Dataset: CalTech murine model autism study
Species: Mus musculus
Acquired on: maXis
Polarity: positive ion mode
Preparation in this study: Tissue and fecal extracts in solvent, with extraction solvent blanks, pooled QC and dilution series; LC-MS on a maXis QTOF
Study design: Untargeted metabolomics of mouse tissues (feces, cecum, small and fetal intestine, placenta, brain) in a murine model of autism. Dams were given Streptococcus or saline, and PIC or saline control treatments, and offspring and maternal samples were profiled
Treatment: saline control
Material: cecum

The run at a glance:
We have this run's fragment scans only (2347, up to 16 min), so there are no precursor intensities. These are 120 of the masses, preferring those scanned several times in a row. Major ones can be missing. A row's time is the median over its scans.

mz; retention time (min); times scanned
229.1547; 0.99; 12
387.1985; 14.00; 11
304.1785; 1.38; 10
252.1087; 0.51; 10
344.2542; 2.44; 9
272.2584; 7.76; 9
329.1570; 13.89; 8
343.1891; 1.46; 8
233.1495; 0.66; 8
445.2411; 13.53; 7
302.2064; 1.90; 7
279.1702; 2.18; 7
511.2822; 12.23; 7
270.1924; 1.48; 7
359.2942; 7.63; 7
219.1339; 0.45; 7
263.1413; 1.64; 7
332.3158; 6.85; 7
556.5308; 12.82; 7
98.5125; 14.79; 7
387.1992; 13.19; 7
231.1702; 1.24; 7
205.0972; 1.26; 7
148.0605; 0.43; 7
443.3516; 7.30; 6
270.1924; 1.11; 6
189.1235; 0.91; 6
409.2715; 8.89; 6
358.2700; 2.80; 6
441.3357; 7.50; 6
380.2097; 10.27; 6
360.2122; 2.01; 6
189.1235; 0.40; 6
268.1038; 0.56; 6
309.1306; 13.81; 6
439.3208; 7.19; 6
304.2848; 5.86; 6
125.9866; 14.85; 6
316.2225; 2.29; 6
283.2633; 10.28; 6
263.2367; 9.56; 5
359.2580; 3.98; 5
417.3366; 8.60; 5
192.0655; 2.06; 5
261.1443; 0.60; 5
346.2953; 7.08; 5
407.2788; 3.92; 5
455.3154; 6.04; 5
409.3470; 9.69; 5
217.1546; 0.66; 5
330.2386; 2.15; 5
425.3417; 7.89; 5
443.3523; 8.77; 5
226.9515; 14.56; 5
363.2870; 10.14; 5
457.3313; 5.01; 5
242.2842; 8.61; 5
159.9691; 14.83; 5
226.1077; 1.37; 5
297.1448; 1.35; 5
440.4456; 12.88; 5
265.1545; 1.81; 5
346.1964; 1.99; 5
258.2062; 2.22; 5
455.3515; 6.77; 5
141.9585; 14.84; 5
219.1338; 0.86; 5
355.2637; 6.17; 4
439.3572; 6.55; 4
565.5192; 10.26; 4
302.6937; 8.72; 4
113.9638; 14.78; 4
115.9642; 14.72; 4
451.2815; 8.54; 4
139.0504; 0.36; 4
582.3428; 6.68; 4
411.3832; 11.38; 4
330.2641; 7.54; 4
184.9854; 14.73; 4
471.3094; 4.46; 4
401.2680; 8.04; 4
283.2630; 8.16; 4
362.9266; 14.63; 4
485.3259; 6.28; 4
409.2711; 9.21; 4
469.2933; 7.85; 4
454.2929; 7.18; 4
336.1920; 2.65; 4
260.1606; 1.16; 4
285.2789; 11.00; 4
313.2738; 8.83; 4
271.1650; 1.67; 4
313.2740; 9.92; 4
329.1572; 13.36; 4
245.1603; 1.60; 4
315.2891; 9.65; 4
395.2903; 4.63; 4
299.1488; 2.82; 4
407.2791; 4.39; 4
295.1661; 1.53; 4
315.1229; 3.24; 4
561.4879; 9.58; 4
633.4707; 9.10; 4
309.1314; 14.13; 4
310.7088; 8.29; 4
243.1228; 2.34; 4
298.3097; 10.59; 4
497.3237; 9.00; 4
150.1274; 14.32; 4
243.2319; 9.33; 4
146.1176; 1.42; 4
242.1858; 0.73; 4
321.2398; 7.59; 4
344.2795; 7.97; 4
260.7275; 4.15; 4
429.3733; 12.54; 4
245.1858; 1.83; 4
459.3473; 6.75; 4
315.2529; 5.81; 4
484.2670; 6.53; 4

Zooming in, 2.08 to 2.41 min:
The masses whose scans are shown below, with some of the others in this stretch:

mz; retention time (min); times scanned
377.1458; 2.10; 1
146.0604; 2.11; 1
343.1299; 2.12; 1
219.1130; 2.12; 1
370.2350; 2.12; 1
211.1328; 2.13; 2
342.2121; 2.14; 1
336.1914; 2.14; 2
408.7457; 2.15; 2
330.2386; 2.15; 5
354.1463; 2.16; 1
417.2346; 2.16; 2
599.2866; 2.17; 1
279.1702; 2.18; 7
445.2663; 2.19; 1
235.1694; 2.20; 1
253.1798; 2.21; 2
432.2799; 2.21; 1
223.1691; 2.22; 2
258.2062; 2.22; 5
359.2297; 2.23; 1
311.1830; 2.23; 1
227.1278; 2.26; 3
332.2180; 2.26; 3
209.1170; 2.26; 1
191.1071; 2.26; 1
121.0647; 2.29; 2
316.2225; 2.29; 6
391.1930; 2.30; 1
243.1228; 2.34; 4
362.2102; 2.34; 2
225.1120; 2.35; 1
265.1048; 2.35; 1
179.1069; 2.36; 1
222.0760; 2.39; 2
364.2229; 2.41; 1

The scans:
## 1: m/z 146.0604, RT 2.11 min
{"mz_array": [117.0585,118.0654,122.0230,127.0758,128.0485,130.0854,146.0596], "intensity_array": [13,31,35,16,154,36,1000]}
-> Tentative composition C9H8NO+. This scan alone may not settle the call. Estimated probability 0.79.
Peak formulas, by exact mass: 118.0654 = C8H8N+ loss of CO | 128.0485 = C9H6N+ loss of H2O | 146.0596 = precursor

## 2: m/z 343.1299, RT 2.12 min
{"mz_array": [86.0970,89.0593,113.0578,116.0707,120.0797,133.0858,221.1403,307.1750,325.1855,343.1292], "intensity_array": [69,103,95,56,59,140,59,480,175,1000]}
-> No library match. No confident formula. Low-mass fragments fit 133.0858 C6H13O3+, 116.0707 C5H10NO2+, 89.0593 C4H9O2+, 86.0970 C5H12N+.

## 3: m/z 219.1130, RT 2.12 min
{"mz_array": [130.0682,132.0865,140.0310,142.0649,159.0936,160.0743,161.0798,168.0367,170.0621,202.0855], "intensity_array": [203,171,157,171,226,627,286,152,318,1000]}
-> Likely formula C12H14N2O2 ([M+H]+, ion C12H15N2O2+).

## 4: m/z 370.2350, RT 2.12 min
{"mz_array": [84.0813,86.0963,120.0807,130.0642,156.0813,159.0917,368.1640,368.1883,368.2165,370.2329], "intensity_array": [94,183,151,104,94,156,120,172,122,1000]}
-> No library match. No confident formula. Low-mass fragments fit 159.0917 C10H11N2+, 156.0813 C11H10N+, 120.0807 C8H10N+, 86.0963 C5H12N+, 84.0813 C5H10N+.

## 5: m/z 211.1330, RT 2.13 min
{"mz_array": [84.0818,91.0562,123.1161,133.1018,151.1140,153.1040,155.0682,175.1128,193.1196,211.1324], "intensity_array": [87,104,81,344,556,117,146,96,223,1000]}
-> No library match. No confident formula. Mass differences fit 2 H2O to 175.1128.

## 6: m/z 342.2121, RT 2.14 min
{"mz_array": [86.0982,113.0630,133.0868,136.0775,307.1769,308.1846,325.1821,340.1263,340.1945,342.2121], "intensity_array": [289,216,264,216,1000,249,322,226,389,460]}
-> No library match. No confident formula.

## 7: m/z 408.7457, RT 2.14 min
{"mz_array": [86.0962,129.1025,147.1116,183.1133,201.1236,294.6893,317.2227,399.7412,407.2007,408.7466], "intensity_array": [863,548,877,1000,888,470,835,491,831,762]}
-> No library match. No confident formula. Low-mass fragments fit 129.1025 C6H13N2O+, 86.0962 C5H12N+.

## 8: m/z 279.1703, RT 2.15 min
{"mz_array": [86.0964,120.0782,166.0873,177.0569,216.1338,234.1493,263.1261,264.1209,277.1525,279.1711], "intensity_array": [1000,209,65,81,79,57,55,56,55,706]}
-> Likely formula C15H22N2O3 ([M+H]+, ion C15H23N2O3+). Estimated probability 0.82. Likely class: Carboxylic acids and derivatives.
Peak formulas, by exact mass: 86.0964 = C5H12N+ | 234.1493 = C14H20NO2+ loss of CH3NO | 279.1711 = precursor
Chance of each structure for C15H22N2O3 [M+H]+: H-Leu-Phe-OH, CC(C)CC(N)C(=O)NC(Cc1ccccc1)C(=O)O: 20% | H-Ile-Phe, CCC(C)C(N)C(=O)NC(Cc1ccccc1)C(=O)O: 4% | other: 76%

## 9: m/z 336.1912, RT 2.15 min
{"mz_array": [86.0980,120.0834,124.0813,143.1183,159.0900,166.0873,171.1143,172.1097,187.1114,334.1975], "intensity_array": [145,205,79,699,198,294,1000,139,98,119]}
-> Tentative composition C17H26N3O4+.

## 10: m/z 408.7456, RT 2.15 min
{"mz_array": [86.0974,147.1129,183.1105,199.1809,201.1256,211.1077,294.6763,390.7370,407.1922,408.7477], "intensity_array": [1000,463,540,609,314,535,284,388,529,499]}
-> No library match. No confident formula. Low-mass fragments fit 147.1129 C6H15N2O2+.

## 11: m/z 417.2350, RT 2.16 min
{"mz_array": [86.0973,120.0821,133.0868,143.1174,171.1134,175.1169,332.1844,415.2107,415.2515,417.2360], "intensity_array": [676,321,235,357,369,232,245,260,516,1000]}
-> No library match. No confident formula. Low-mass fragments fit 171.1134 C8H15N2O2+.

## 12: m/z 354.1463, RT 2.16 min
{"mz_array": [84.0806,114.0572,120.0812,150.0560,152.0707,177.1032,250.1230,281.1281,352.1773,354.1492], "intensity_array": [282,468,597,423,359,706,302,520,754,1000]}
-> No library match. No confident formula. Low-mass fragments fit 152.0707 C8H10NO2+, 120.0812 C8H10N+, 84.0806 C5H10N+.

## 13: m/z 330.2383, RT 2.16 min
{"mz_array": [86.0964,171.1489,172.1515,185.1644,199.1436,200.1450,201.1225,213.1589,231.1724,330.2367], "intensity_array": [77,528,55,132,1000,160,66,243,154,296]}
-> Likely formula C16H31N3O4 ([M+H]+, ion C16H32N3O4+). Estimated probability 0.98.
Peak formulas, by exact mass: 86.0964 = C5H12N+ | 171.1489 = C9H19N2O+ | 185.1644 = C10H21N2O+ | 199.1436 = C10H19N2O2+ | 201.1225 = C9H17N2O3+ | 213.1589 = C11H21N2O2+ | 231.1724 = C14H21N3+• | 330.2367 = precursor
Chance of each structure for C16H31N3O4 [M+H]+: Val-Val-Ile, CCC(C)C(NC(=O)C(NC(=O)C(N)C(C)C)C(C)C)C(=O)O: 16% | Val-Val-Leu, CC(C)CC(NC(=O)C(NC(=O)C(N)C(C)C)C(C)C)C(=O)O: 12% | other: 72%

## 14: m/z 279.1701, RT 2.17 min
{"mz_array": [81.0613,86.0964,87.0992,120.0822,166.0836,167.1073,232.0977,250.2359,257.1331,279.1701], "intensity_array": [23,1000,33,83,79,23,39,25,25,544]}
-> Tentatively H-Ile-Phe, CCC(C)C(N)C(=O)NC(Cc1ccccc1)C(=O)O or a related isomer (C15H22N2O3, [M+H]+). Estimated probability 0.70. Likely class: Carboxylic acids and derivatives.
Peak formulas, by exact mass: 86.0964 = C5H12N+ | 279.1701 = precursor
Chance of each structure for C15H22N2O3 [M+H]+: H-Ile-Phe, CCC(C)C(N)C(=O)NC(Cc1ccccc1)C(=O)O: 33% | H-Leu-Phe-OH, CC(C)CC(N)C(=O)NC(Cc1ccccc1)C(=O)O: 22% | other: 45%

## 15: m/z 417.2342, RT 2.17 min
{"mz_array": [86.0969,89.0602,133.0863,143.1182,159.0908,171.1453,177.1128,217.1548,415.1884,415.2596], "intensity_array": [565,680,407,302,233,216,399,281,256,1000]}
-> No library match. No confident formula. Low-mass fragments fit 143.1182 C7H15N2O+, 133.0863 C6H13O3+, 89.0602 C4H9O2+, 86.0969 C5H12N+.

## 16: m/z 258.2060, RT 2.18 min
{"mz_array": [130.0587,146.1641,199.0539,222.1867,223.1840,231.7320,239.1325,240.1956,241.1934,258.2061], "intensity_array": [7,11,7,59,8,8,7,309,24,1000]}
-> Likely formula C14H27NO3 ([M+H]+, ion C14H28NO3+). This scan alone may not settle the call. Estimated probability 0.84.
Peak formulas, by exact mass: 240.1956 = C14H26NO2+ loss of H2O | 258.2061 = precursor

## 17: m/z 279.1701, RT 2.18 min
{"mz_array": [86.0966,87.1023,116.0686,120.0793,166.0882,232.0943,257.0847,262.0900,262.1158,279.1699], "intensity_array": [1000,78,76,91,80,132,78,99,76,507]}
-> Likely formula C15H22N2O3 ([M+H]+, ion C15H23N2O3+). Estimated probability 0.80.
Peak formulas, by exact mass: 86.0966 = C5H12N+ | 279.1699 = precursor

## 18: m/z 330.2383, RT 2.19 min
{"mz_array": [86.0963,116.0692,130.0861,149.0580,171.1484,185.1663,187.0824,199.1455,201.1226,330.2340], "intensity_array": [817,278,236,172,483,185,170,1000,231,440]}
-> Composition C16H32N3O4+; not identified further. This scan alone may not settle the call.

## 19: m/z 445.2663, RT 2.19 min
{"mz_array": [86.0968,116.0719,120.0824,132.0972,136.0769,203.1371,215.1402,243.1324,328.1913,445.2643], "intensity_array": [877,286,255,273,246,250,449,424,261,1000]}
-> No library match. No confident formula. Low-mass fragments fit 86.0968 C5H12N+.

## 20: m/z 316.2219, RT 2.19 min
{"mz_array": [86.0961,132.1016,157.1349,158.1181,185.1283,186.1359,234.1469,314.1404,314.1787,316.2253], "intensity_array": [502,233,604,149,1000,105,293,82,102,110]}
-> Likely formula C15H29N3O4 ([M+H]+, ion C15H30N3O4+). This scan alone may not settle the call. Estimated probability 0.79.
Peak formulas, by exact mass: 86.0961 = C5H12N+ | 132.1016 = C6H14NO2+ | 158.1181 = C8H16NO2+ | 185.1283 = C9H17N2O2+ | 316.2253 = precursor

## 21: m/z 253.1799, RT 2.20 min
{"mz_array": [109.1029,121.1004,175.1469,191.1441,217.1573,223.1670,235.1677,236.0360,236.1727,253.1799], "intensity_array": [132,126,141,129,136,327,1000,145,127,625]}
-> Composition C15H25O3+; not identified further.

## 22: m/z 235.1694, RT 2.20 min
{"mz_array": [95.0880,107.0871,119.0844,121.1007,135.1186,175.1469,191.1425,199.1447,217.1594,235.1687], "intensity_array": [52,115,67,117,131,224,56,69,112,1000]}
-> Composition C15H23O2+; not identified further.

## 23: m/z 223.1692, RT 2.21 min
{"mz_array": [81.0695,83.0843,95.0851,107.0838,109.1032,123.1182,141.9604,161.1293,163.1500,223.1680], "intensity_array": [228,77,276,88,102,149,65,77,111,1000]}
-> Composition C14H23O2+; not identified further.

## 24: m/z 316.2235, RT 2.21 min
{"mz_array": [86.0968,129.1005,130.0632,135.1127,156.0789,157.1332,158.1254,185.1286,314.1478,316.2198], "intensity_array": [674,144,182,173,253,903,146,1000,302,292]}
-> Likely formula C15H29N3O4 ([M+H]+, ion C15H30N3O4+). This scan alone may not settle the call. Estimated probability 0.82.
Peak formulas, by exact mass: 86.0968 = C5H12N+ | 135.1127 = C5H15N2O2+ | 157.1332 = C8H17N2O+ | 185.1286 = C9H17N2O2+ | 316.2198 = precursor

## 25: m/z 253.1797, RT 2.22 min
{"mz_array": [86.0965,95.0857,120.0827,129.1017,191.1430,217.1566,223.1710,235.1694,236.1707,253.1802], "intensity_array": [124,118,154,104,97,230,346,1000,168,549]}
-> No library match. No confident formula. Mass differences fit H2O to 235.1694. Low-mass fragments fit 95.0857 C7H11+, 86.0965 C5H12N+.

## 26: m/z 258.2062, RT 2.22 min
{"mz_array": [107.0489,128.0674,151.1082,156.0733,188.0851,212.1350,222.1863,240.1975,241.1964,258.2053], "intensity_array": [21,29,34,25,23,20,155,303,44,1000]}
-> Tentative composition C14H28NO3+.

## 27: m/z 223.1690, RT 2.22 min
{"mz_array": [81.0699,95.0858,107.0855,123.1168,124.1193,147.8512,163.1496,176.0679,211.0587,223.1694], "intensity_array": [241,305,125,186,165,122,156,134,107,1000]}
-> Composition C14H23O2+; not identified further.

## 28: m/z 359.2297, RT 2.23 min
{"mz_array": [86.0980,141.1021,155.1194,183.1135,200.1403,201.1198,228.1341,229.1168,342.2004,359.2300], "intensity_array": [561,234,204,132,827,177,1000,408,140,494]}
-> Tentatively Asn-Leu-Ile, CCC(C)C(NC(=O)C(CC(C)C)NC(=O)C(N)CC(N)=O)C(=O)O or a related isomer (C16H30N4O5, [M+H]+). This scan alone may not settle the call. Estimated probability 0.50.
Peak formulas, by exact mass: 141.1021 = C7H13N2O+ | 183.1135 = C9H15N2O2+ | 228.1341 = C10H18N3O3+ | 359.2300 = precursor

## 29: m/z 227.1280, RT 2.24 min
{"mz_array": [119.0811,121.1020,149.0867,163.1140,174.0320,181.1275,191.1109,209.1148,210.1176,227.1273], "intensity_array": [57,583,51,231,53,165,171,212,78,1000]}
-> Tentative composition C12H19O4+.

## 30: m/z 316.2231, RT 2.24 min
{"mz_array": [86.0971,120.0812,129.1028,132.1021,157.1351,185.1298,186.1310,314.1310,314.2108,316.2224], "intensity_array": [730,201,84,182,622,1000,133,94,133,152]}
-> Composition C15H30N3O4+; not identified further. This scan alone may not settle the call.

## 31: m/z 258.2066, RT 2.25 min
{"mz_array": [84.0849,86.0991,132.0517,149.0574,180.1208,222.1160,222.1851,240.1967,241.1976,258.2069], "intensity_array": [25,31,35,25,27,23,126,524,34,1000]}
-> Likely formula C14H27NO3 ([M+H]+, ion C14H28NO3+). Estimated probability 0.79.
Peak formulas, by exact mass: 222.1851 = C14H24NO+ loss of 2 H2O | 240.1967 = C14H26NO2+ loss of H2O | 258.2069 = precursor

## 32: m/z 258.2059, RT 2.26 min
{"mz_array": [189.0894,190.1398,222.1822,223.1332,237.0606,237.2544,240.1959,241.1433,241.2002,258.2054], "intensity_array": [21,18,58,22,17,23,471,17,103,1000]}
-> Likely formula C14H27NO3 ([M+H]+, ion C14H28NO3+). Estimated probability 0.72.
Peak formulas, by exact mass: 240.1959 = C14H26NO2+ loss of H2O | 258.2054 = precursor

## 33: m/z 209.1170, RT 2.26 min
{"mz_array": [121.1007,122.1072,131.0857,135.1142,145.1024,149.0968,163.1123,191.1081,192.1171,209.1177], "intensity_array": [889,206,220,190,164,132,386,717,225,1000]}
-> Composition C12H17O3+; not identified further. This scan alone may not settle the call.

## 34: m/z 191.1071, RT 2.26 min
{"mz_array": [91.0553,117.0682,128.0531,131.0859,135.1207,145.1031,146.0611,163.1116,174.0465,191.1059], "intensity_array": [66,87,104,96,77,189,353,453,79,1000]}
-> Tentative composition C12H15O2+.

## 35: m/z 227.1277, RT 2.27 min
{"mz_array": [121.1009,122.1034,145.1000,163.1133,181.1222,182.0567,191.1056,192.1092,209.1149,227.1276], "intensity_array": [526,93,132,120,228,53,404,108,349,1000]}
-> Composition C12H19O4+; not identified further. This scan alone may not settle the call.

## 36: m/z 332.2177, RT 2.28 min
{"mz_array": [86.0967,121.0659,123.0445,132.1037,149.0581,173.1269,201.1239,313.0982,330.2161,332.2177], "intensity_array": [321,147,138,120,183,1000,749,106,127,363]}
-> Tentative composition C15H30N3O5+.

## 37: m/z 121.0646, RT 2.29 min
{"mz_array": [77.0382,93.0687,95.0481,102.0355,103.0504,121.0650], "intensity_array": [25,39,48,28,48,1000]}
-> Composition C8H9O+; not identified further.

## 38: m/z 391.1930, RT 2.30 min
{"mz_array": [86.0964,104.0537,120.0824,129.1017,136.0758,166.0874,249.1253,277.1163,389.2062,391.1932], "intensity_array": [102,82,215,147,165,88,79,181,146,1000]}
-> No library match. No confident formula. Low-mass fragments fit 136.0758 C8H10NO+, 86.0964 C5H12N+.

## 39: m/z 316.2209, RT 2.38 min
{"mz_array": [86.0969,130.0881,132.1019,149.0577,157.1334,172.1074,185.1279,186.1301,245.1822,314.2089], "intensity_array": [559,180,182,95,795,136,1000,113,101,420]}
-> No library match. No confident formula. Low-mass fragments fit 172.1074 C7H14N3O2+, 132.1019 C6H14NO2+, 86.0969 C5H12N+.

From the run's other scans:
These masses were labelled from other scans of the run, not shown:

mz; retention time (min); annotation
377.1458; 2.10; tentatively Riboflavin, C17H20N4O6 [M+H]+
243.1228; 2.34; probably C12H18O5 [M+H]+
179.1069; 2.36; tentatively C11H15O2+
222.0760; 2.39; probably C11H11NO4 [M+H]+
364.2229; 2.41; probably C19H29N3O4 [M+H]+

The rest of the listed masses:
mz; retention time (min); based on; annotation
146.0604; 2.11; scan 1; tentatively C9H8NO+
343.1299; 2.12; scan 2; unassigned
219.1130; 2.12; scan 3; probably C12H14N2O2 [M+H]+
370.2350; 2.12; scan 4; unassigned
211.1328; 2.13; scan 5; unassigned
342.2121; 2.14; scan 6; unassigned
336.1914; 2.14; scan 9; tentatively C17H26N3O4+
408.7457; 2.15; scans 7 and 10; unassigned
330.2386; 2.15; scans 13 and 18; probably C16H31N3O4 [M+H]+
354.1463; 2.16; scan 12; unassigned
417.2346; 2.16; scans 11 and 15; unassigned
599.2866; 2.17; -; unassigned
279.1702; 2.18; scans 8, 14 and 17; tentatively H-Ile-Phe or an isomer, C15H22N2O3 [M+H]+
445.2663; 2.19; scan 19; unassigned
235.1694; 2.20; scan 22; probably C15H23O2+
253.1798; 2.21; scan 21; probably C15H25O3+
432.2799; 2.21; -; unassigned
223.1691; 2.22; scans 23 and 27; probably C14H23O2+
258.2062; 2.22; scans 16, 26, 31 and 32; probably C14H27NO3 [M+H]+
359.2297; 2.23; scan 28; tentatively Asn-Leu-Ile or an isomer, C16H30N4O5 [M+H]+
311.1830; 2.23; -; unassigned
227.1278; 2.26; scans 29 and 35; tentatively C12H19O4+
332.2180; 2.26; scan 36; tentatively C15H30N3O5+
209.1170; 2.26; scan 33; probably C12H17O3+
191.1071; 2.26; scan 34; tentatively C12H15O2+
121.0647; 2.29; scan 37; probably C8H9O+
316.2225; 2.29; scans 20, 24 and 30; probably C15H29N3O4 [M+H]+
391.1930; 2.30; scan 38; unassigned
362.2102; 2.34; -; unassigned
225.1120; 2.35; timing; probably [M+H-H2O]+ of the molecule that gives 243.1228 (C12H18O5)
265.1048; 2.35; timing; probably [M+Na]+ of the molecule that gives 243.1228 (C12H18O5)

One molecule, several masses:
- At 2.34 min, 3 masses probably come from one molecule, C12H18O5: 243.1228 [M+H]+, 265.1048 [M+Na]+ and 225.1120 [M+H-H2O]+.